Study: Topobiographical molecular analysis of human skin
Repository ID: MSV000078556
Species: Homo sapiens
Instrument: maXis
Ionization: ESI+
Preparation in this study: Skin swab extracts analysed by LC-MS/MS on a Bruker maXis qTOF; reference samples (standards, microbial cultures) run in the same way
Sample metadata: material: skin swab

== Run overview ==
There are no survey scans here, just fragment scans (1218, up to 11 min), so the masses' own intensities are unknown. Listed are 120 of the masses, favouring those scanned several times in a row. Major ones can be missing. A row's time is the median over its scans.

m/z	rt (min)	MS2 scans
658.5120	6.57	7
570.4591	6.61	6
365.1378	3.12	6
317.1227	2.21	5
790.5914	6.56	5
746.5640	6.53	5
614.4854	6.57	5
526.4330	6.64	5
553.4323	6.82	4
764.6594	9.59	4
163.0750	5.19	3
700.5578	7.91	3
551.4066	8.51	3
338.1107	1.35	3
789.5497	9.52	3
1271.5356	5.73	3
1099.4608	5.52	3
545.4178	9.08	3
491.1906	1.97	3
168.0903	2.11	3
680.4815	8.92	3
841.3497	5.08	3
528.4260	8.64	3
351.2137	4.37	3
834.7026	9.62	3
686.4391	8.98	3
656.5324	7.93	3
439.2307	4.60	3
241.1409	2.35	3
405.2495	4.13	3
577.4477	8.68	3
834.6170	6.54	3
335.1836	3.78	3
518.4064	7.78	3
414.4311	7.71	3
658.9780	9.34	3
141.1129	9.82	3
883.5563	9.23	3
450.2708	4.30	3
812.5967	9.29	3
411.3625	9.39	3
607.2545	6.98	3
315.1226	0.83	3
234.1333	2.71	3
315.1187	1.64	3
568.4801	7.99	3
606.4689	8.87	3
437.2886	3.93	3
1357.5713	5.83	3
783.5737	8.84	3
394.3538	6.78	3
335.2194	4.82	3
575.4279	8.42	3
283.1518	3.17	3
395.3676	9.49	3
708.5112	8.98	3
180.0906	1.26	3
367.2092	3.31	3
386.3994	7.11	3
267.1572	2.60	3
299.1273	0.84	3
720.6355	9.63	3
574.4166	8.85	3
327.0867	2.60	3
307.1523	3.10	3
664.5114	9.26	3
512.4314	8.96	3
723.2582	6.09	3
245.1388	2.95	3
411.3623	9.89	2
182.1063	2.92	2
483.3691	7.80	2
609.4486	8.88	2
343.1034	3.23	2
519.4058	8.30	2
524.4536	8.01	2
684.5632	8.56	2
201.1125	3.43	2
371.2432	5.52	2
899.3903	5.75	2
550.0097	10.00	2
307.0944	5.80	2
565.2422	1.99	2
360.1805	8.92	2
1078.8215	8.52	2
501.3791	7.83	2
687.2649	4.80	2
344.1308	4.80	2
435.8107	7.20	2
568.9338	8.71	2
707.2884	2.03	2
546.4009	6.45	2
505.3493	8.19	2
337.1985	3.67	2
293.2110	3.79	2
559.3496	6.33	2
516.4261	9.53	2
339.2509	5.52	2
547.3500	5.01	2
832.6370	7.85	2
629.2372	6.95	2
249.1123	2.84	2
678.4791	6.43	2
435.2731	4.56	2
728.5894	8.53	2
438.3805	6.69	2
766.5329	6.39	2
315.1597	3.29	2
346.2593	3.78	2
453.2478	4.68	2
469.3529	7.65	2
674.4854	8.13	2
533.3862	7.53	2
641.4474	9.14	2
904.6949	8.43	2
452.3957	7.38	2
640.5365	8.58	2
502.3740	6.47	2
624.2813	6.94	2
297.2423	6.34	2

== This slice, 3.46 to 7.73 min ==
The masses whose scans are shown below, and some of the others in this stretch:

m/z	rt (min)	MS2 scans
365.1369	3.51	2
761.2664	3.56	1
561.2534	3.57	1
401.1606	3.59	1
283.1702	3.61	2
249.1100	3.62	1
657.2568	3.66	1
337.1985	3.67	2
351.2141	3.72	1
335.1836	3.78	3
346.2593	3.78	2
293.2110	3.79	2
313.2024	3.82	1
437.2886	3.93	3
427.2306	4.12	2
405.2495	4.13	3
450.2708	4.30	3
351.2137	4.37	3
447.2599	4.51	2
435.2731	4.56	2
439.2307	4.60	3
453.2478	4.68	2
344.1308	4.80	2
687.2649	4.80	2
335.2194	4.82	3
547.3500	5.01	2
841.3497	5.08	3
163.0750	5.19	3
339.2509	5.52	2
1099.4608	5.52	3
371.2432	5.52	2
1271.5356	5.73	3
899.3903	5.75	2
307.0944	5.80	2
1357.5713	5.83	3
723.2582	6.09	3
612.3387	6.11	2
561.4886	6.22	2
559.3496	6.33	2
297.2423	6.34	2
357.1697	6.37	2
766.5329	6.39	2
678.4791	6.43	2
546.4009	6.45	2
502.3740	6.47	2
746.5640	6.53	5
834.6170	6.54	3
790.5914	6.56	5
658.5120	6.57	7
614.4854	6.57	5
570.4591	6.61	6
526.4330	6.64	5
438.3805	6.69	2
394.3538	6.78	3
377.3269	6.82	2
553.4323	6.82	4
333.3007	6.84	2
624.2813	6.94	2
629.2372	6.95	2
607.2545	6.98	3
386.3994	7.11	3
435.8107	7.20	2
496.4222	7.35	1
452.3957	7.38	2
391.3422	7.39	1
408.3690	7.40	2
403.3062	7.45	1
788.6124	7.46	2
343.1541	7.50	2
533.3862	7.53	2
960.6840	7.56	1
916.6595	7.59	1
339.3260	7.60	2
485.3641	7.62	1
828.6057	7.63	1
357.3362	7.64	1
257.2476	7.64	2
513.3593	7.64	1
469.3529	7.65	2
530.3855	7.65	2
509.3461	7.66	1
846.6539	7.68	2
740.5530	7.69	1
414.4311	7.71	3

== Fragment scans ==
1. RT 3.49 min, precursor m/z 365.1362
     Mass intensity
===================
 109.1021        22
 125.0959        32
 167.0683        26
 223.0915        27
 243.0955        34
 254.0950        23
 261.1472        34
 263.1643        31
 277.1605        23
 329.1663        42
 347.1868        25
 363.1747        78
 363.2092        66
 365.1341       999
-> Best ion formula, uncertain: C20H22NaO5+. Another ion of the same compound would help confirm this.

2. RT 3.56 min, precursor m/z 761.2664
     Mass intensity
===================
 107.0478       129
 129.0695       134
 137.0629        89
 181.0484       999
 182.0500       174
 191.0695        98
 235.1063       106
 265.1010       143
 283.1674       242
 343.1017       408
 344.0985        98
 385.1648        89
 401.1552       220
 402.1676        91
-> Ion C37H45O17+, likely [M+H]+ of C37H44O17; structure open. This scan alone may not settle the call.
Peak assignments: 107.0478 = C7H7O+; 129.0695 = C10H9+; 181.0484 = C9H9O4+; 191.0695 = C11H11O3+; 265.1010 = C21H13+; 283.1674 = C19H23O2+; 343.1017 = C15H19O9+
Ranked candidates for C37H44O17 [M+H]+: COc1cc(C(=O)OCC2OC(Oc3c(OC)cc(C4OCC5C(c6cc(OC)c(O)c(OC)c6)OCC45)cc3OC)C(O)C(O)C2O)cc(OC)c1O (in silico) (17%); not listed (83%)

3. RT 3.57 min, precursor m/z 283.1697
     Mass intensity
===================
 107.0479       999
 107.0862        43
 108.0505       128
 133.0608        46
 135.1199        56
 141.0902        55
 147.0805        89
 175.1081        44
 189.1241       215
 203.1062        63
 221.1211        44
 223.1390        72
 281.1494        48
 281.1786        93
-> Best ion formula, uncertain: C19H23O2+.
Peak assignments: 107.0479 = C7H7O+; 107.0862 = C8H11+; 141.0902 = C8H13O2+; 147.0805 = C10H11O+; 189.1241 = C13H17O+ (loss of C6H6O); 203.1062 = C13H15O2+ (loss of C6H8)

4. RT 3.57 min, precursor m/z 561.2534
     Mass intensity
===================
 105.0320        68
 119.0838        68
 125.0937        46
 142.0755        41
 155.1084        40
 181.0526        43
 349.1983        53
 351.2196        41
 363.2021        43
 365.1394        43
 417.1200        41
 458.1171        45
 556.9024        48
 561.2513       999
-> Ion C24H42NaO13+, likely [M+Na]+ of C24H42O13; structure open. Likely class: Carboxylic acids and derivatives. Another ion of the same compound would help confirm this.
Peak assignments: 349.1983 = C18H30NaO5+; 363.2021 = C17H31O8+; 561.2513 = C24H42NaO13+ (precursor)

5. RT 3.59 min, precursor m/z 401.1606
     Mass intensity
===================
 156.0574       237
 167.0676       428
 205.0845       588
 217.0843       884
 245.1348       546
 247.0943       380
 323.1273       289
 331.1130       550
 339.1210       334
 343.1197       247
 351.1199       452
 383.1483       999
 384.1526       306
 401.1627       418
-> Best ion formula, uncertain: C22H25O7+.
Peak assignments: 167.0676 = C9H11O3+; 205.0845 = C12H13O3+; 217.0843 = C13H13O3+; 247.0943 = C14H15O4+; 323.1273 = C20H19O4+ (loss of C2H6O3); 331.1130 = C18H19O6+ (loss of C4H6O); 339.1210 = C20H19O5+ (loss of C2H6O2); 343.1197 = C19H19O6+ (loss of C3H6O); 351.1199 = C21H19O5+; 383.1483 = C22H23O6+ (loss of H2O)

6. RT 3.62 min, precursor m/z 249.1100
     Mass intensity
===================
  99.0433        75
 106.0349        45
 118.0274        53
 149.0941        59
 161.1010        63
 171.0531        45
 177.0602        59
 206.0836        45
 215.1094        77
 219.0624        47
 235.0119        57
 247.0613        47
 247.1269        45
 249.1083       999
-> Composition C12H18NaO4+; not identified further. Another ion of the same compound would help confirm this.

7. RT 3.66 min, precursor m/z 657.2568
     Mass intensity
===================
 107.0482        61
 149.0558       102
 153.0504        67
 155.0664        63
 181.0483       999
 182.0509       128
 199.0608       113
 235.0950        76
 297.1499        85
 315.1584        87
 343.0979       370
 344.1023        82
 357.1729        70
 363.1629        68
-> Best ion formula, uncertain: C34H41O13+. This scan alone may not settle the call.
Peak assignments: 107.0482 = C7H7O+; 181.0483 = C9H9O4+; 199.0608 = C9H11O5+; 235.0950 = C13H15O4+; 315.1584 = C19H23O4+; 357.1729 = C14H29O10+; 363.1629 = C16H27O9+

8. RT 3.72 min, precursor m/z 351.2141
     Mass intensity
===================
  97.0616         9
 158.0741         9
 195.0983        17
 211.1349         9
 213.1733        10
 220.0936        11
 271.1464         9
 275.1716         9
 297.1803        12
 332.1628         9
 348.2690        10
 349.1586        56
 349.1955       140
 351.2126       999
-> Composition C18H32NaO5+; not identified further. Another ion of the same compound would help confirm this.

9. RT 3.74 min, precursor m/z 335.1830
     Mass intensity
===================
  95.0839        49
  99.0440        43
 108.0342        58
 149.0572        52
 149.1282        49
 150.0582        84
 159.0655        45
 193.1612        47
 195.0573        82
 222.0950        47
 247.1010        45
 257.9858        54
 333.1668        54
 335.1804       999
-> Best ion formula, uncertain: C17H28NaO5+. Another ion of the same compound would help confirm this.

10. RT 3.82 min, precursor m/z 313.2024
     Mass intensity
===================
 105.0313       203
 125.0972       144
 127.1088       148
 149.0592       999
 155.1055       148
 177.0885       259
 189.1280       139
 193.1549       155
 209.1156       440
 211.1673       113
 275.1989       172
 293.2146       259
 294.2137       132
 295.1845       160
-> [M+H]+ of C17H28O5; best candidate, uncertain: Arteether, CCOC1OC2OC3(C)CCC4C(C)CCC(C1C)C24OO3. This scan alone may not settle the call.
Peak assignments: 105.0313 = C7H5O+; 125.0972 = C8H13O+; 149.0592 = C9H9O2+; 155.1055 = C9H15O2+; 209.1156 = C12H17O3+; 211.1673 = C13H23O2+
Ranked candidates for C17H28O5 [M+H]+: Arteether, CCOC1OC2OC3(C)CCC4C(C)CCC(C1C)C24OO3 (51%); not listed (49%)

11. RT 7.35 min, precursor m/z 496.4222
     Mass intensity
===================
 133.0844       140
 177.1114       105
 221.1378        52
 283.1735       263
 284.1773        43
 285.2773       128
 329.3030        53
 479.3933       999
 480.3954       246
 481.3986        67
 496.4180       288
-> [M+NH4]+ of C26H54O7; a weak lead is 3,6,9,12,15,18-Hexaoxadotriacontan-1-ol, CCCCCCCCCCCCCCOCCOCCOCCOCCOCCOCCO or something close to it. Likely class: Organooxygen compounds.
Peak assignments: 283.1735 = C12H27O7+; 479.3933 = C26H55O7+ (loss of NH3); 496.4180 = C26H58NO7+ (precursor)

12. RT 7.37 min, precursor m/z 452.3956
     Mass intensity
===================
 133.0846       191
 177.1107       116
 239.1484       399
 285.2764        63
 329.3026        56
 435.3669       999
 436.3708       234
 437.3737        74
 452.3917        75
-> [M+NH4]+ of C24H50O6; a weak lead is CCCCCCCCCCCCCCOCCOCCOCCOCCOCCO or something close to it. Likely class: Organooxygen compounds.
Peak assignments: 239.1484 = C10H23O6+; 435.3669 = C24H51O6+ (loss of NH3); 452.3917 = C24H54NO6+ (precursor)

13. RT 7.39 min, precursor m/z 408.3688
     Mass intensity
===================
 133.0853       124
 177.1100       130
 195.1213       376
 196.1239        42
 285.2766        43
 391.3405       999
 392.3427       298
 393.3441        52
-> [M+NH4]+ of C22H46O5; a weak lead is 2-[2-[2-(2-tetradecoxyethoxy)ethoxy]ethoxy]ethanol, CCCCCCCCCCCCCCOCCOCCOCCOCCO or something close to it. Likely class: Organooxygen compounds.
Peak assignments: 195.1213 = C8H19O5+; 391.3405 = C22H47O5+ (loss of NH3)

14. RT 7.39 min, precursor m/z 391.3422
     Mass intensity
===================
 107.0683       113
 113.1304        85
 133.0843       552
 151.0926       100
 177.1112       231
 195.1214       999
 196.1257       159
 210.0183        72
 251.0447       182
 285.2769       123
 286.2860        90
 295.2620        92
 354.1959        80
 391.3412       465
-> Appears at about the same time as scan 13, and the two masses fit one molecule, C22H46O5, as [M+NH4]+ there and [M+H]+ here. So this ion is probably C22H47O5+.
Peak assignments: 107.0683 = C4H11O3+; 113.1304 = C8H17+; 195.1214 = C8H19O5+; 285.2769 = C18H37O2+; 295.2620 = C19H35O2+; 391.3412 = C22H47O5+ (precursor)
Ranked candidates for C22H46O5 [M+H]+: 2-[2-[2-(2-tetradecoxyethoxy)ethoxy]ethoxy]ethanol, CCCCCCCCCCCCCCOCCOCCOCCOCCO (38%); 2-[2-[2-(2-tetradecan-6-yloxyethoxy)ethoxy]ethoxy]ethanol, CCCCCCCCC(CCCCC)OCCOCCOCCOCCO (8%); 2-[2-[2-(2-tetradecan-7-yloxyethoxy)ethoxy]ethoxy]ethanol, CCCCCCCC(CCCCCC)OCCOCCOCCOCCO (6%); not listed (48%)

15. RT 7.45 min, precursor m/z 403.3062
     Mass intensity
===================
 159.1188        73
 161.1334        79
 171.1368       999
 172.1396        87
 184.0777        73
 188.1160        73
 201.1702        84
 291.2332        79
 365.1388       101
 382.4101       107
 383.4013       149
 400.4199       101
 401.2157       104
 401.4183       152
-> [M+H]+ of C22H42O6; a weak lead is Triethylene glycol bis(2-ethylhexanoate), CCCCC(CC)C(=O)OCCOCCOCCOC(=O)C(CC)CCCC or something close to it.
Peak assignments: 161.1334 = C12H17+; 171.1368 = C10H19O2+; 291.2332 = C19H31O2+
Ranked candidates for C22H42O6 [M+H]+: Triethylene glycol bis(2-ethylhexanoate), CCCCC(CC)C(=O)OCCOCCOCCOC(=O)C(CC)CCCC (14%); not listed (86%)

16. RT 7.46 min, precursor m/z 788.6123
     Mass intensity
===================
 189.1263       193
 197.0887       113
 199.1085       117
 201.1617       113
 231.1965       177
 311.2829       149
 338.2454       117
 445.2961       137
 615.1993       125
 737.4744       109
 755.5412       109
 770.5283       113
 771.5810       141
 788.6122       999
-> Best ion formula, uncertain: C40H86NO13+. Another ion of the same compound would help confirm this.

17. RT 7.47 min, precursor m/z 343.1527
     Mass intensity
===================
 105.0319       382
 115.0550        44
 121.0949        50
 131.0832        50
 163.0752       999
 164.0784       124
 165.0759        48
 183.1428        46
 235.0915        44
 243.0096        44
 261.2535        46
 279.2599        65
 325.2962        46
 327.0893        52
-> [M+H]+ of C20H22O5; best candidate, uncertain: Di(propylene glycol) dibenzoate, CC(COCC(C)OC(=O)c1ccccc1)OC(=O)c1ccccc1. Likely class: Benzene and substituted derivatives. This scan alone may not settle the call.
Peak assignments: 105.0319 = C7H5O+; 115.0550 = C9H7+; 131.0832 = C10H11+; 163.0752 = C10H11O2+; 165.0759 = C6H13O5+
Ranked candidates for C20H22O5 [M+H]+: Di(propylene glycol) dibenzoate, CC(COCC(C)OC(=O)c1ccccc1)OC(=O)c1ccccc1 (60%); 2-(2-benzoyloxypropoxy)propyl benzoate, CC(COC(=O)c1ccccc1)OCC(C)OC(=O)c1ccccc1 (7%); 3-(3-benzoyloxypropoxy)propyl benzoate, O=C(OCCCOCCCOC(=O)c1ccccc1)c1ccccc1 (6%); 2-(1-benzoyloxypropan-2-yloxy)propyl benzoate, CC(COC(=O)c1ccccc1)OC(C)COC(=O)c1ccccc1 (6%); not listed (21%)

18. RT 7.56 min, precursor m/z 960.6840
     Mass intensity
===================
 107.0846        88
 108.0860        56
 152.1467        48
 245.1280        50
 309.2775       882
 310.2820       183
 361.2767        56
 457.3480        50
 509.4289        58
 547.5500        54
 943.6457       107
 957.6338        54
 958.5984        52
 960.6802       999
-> Best ion formula, uncertain: C52H99NO12P+. Another ion of the same compound would help confirm this.
Peak assignments: 107.0846 = C8H11+; 245.1280 = C12H22O3P+; 309.2775 = C20H37O2+; 960.6802 = C52H99NO12P+ (precursor)

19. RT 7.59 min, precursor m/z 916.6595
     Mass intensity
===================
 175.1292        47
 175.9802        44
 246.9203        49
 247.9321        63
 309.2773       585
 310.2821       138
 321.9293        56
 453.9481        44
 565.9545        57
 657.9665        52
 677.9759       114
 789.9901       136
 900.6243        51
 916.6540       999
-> Best ion formula, uncertain: C50H95NO11P+. Another ion of the same compound would help confirm this.
Peak assignments: 175.9802 = C4H2NO7+; 309.2773 = C20H37O2+; 900.6243 = C49H91NO11P+ (loss of CH4); 916.6540 = C50H95NO11P+ (precursor)

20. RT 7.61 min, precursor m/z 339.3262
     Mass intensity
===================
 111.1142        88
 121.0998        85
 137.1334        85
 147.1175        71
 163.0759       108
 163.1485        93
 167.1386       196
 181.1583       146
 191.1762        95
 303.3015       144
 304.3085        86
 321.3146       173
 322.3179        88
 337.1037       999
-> Best ion formula, uncertain: C22H43O2+. Some main peaks are unassigned, so the spectrum may be mixed.

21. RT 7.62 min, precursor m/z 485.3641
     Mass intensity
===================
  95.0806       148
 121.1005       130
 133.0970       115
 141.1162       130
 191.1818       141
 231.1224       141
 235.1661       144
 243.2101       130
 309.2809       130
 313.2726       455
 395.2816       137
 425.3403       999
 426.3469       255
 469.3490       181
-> Best ion formula, uncertain: C31H49O4+.
Peak assignments: 121.1005 = C9H13+; 235.1661 = C15H23O2+; 243.2101 = C18H27+; 313.2726 = C19H37O3+; 425.3403 = C29H45O2+ (loss of C2H4O2)

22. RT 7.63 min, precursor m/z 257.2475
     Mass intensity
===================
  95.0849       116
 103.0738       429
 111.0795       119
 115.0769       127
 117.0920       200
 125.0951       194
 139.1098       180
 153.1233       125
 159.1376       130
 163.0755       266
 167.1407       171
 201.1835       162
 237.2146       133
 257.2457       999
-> Ion C16H33O2+, likely [M+H]+ of C16H32O2; structure open.

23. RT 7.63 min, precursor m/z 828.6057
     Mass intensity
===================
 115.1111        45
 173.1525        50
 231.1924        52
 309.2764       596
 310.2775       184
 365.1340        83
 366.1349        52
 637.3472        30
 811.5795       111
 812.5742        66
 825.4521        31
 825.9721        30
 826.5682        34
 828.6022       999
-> [M+NH4]+ of C42H82O14; a weak lead is CCCCCCCCC=CCCCCCCCC(=O)OCCOCCOCCOCCOCCOCCOCCOCCOCCOCCOCCOCCO or something close to it. This scan alone may not settle the call.
Peak assignments: 115.1111 = C7H15O+; 173.1525 = C10H21O2+; 231.1924 = C13H27O3+; 309.2764 = C20H37O2+; 811.5795 = C42H83O14+ (loss of NH3); 812.5742 = C41H82NO14+ (loss of CH4); 828.6022 = C42H86NO14+ (precursor)

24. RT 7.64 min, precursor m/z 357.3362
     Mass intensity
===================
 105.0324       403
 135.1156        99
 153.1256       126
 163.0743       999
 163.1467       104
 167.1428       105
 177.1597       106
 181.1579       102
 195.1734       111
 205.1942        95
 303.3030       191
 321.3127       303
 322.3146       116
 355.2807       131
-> Best ion formula, uncertain: C22H45O3+.

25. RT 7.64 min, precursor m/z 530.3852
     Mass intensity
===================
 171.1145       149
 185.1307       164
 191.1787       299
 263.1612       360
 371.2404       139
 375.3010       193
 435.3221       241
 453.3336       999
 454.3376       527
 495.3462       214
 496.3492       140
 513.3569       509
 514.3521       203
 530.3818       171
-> Best ion formula, uncertain: C32H52NO5+. This scan alone may not settle the call.
Peak assignments: 171.1145 = C13H15+; 185.1307 = C14H17+; 191.1787 = C14H23+; 263.1612 = C16H23O3+; 435.3221 = C30H43O2+; 453.3336 = C30H45O3+ (loss of C2H7NO2); 495.3462 = C32H47O4+ (loss of H2O + NH3); 513.3569 = C32H49O5+ (loss of NH3); 514.3521 = C31H48NO5+ (loss of CH4); 530.3818 = C32H52NO5+ (precursor)
Ranked candidates for C32H48O5 [M+NH4]+: CC(=O)OC1CCC2(C)C(CCC3(C)C2C2OC2C24OC(=O)C5(CCC(C)(C)CC52)CCC34C)C1(C)C (6%); CC(=O)OC1CCC2(C)C(CCC3(C)C2CCC2C4C(C)C5(C)OC(=O)C4(CCC23C)CC5=O)C1(C)C (5%); CC(=O)OC1CCC2(C)C(CCC3(C)C2CC=C2C4CC5(C)C(=O)OC5C(O)C4(C)CCC23C)C1(C)C (4%); not listed (85%)

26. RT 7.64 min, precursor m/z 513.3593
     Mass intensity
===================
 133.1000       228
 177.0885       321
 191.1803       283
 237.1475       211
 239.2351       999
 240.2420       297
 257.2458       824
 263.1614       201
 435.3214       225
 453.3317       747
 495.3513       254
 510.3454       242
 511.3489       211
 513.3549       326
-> Best ion formula, uncertain: C32H49O5+.
Peak assignments: 133.1000 = C10H13+; 177.0885 = C11H13O2+; 191.1803 = C14H23+; 237.1475 = C14H21O3+; 239.2351 = C16H31O+; 257.2458 = C16H33O2+; 263.1614 = C16H23O3+; 435.3214 = C30H43O2+ (loss of C2H6O3); 453.3317 = C30H45O3+ (loss of C2H4O2)

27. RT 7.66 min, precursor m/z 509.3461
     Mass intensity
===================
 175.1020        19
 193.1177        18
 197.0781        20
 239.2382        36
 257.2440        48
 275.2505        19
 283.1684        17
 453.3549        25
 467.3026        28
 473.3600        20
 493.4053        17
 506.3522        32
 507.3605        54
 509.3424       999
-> Best ion formula, uncertain: C27H50NaO7+. Another ion of the same compound would help confirm this.

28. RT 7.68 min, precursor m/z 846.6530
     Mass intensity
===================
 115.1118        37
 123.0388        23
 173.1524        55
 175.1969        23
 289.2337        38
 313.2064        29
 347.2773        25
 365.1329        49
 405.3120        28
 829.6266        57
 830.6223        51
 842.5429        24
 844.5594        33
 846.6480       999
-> Best ion formula, uncertain: C43H92NO14+. Likely class: Organooxygen compounds. This scan alone may not settle the call.
Peak assignments: 115.1118 = C7H15O+; 173.1524 = C10H21O2+; 289.2337 = C16H33O4+; 347.2773 = C19H39O5+; 405.3120 = C29H41O+; 829.6266 = C43H89O14+ (loss of NH3); 830.6223 = C42H88NO14+ (loss of CH4); 846.6480 = C43H92NO14+ (precursor)

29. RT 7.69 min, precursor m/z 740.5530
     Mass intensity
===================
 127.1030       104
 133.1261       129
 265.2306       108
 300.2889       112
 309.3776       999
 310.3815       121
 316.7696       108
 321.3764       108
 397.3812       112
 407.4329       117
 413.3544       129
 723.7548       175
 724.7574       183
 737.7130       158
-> Best ion formula, uncertain: C38H78NO12+. This scan alone may not settle the call. Some main peaks are unassigned, so the spectrum may be mixed.

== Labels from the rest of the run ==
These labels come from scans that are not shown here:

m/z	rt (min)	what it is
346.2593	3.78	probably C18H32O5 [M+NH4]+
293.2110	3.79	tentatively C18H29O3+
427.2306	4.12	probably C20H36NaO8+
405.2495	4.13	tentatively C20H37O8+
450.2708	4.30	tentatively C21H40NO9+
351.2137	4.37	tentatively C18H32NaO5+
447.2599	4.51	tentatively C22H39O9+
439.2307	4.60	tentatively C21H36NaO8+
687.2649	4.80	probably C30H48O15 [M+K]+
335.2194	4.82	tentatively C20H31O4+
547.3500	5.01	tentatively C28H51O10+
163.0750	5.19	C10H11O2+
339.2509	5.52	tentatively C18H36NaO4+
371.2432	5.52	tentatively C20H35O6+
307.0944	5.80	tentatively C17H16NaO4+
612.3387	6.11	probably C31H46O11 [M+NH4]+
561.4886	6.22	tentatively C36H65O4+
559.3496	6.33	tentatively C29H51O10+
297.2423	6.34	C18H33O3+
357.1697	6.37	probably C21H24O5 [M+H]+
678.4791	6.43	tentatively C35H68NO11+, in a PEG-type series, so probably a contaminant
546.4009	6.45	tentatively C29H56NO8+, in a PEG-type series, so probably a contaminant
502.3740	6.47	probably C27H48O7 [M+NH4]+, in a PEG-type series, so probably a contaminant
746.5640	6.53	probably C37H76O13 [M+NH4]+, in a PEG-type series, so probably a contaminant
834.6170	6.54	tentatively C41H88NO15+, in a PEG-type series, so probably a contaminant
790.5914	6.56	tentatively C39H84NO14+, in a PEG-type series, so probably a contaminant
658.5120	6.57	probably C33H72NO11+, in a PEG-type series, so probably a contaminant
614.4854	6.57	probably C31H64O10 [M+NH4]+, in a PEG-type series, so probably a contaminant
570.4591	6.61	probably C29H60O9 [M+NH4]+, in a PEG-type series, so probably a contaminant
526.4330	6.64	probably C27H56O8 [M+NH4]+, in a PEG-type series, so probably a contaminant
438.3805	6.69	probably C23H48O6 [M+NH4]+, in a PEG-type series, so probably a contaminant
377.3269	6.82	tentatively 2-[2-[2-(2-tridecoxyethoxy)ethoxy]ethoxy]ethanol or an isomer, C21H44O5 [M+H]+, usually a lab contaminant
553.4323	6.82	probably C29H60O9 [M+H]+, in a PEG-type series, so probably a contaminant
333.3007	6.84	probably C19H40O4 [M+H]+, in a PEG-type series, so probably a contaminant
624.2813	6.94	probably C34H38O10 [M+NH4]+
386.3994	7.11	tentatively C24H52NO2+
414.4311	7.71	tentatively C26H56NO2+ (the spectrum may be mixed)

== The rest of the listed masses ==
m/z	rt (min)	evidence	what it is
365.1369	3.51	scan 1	tentatively C20H22NaO5+
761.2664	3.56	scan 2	probably C37H44O17 [M+H]+
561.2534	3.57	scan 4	probably C24H42O13 [M+Na]+
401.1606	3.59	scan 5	tentatively C22H25O7+
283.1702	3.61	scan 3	tentatively C19H23O2+
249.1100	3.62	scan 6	probably C12H18NaO4+
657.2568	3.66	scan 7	tentatively C34H41O13+
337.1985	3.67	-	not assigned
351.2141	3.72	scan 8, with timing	probably [M+Na]+ of the molecule that gives 346.2593 (C18H32O5)
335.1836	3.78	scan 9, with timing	probably [M+Na]+ of the molecule that gives 313.2024 (tentatively Arteether)
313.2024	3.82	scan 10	tentatively Arteether, C17H28O5 [M+H]+
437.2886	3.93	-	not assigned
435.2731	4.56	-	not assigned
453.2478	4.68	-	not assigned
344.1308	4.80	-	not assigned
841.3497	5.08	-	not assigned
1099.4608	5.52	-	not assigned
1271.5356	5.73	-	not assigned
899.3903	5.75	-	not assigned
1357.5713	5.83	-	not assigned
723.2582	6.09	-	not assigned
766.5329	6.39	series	likely a PEG-type polymer or detergent, one of a series 44.026 Da apart in neutral mass
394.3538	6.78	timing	probably [M+NH4]+ of the molecule that gives 377.3269 (C21H44O5), usually a lab contaminant
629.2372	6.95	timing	probably [M+Na]+ of the molecule that gives 624.2813 (C34H38O10)
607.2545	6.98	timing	probably [M+H]+ of the molecule that gives 624.2813 (C34H38O10)
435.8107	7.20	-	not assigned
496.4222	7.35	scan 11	tentatively 3,6,9,12,15,18-Hexaoxadotriacontan-1-ol or an isomer, C26H54O7 [M+NH4]+, usually a lab contaminant
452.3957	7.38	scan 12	tentatively CCCCCCCCCCCCCCOCCOCCOCCOCCOCCO or an isomer, C24H50O6 [M+NH4]+, usually a lab contaminant
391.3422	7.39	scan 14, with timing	probably [M+H]+ of the molecule that gives 408.3690 (C22H46O5), usually a lab contaminant
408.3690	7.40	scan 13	tentatively 2-[2-[2-(2-tetradecoxyethoxy)ethoxy]ethoxy]ethanol or an isomer, C22H46O5 [M+NH4]+, usually a lab contaminant
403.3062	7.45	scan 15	tentatively Triethylene glycol bis(2-ethylhexanoate) or an isomer, C22H42O6 [M+H]+, usually a lab contaminant
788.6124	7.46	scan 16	tentatively C40H86NO13+
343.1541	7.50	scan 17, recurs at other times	tentatively Di(propylene glycol) dibenzoate, C20H22O5 [M+H]+, usually a lab contaminant (perhaps background, or a peak's tail)
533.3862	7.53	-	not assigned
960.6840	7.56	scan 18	tentatively C52H99NO12P+
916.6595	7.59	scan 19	tentatively C50H95NO11P+
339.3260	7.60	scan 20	tentatively C22H43O2+ (the spectrum may be mixed)
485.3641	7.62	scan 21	tentatively C31H49O4+
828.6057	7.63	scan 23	tentatively CCCCCCCCC=CCCCCCCCC(=O)OCCOCCOCCOCCOCCOCCOCCOCCOCCOCCOCCOCCO or an isomer, C42H82O14 [M+NH4]+, usually a lab contaminant
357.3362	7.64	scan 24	tentatively C22H45O3+
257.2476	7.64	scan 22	probably C16H32O2 [M+H]+
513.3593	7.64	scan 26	tentatively C32H49O5+
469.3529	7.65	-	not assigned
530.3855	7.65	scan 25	tentatively C32H52NO5+
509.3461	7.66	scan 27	tentatively C27H50NaO7+
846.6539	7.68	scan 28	tentatively C43H92NO14+
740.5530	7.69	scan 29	tentatively C38H78NO12+ (the spectrum may be mixed)

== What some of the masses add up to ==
- At 3.78 min, 2 masses probably come from one molecule, C18H32O5: 346.2593 [M+NH4]+ and 351.2141 [M+Na]+.
- At 3.82 min, 2 masses probably come from one molecule, tentatively Arteether (C17H28O5): 313.2024 [M+H]+ and 335.1836 [M+Na]+.
- At 6.82 min, 2 masses probably come from one molecule, tentatively 2-[2-[2-(2-tridecoxyethoxy)ethoxy]ethoxy]ethanol or an isomer (C21H44O5), usually a lab contaminant: 377.3269 [M+H]+ and 394.3538 [M+NH4]+.
- At 6.94 min, 3 masses probably come from one molecule, C34H38O10: 624.2813 [M+NH4]+, 607.2545 [M+H]+ and 629.2372 [M+Na]+.
- At 7.40 min, 2 masses probably come from one molecule, tentatively 2-[2-[2-(2-tetradecoxyethoxy)ethoxy]ethoxy]ethanol or an isomer (C22H46O5), usually a lab contaminant: 408.3690 [M+NH4]+ and 391.3422 [M+H]+.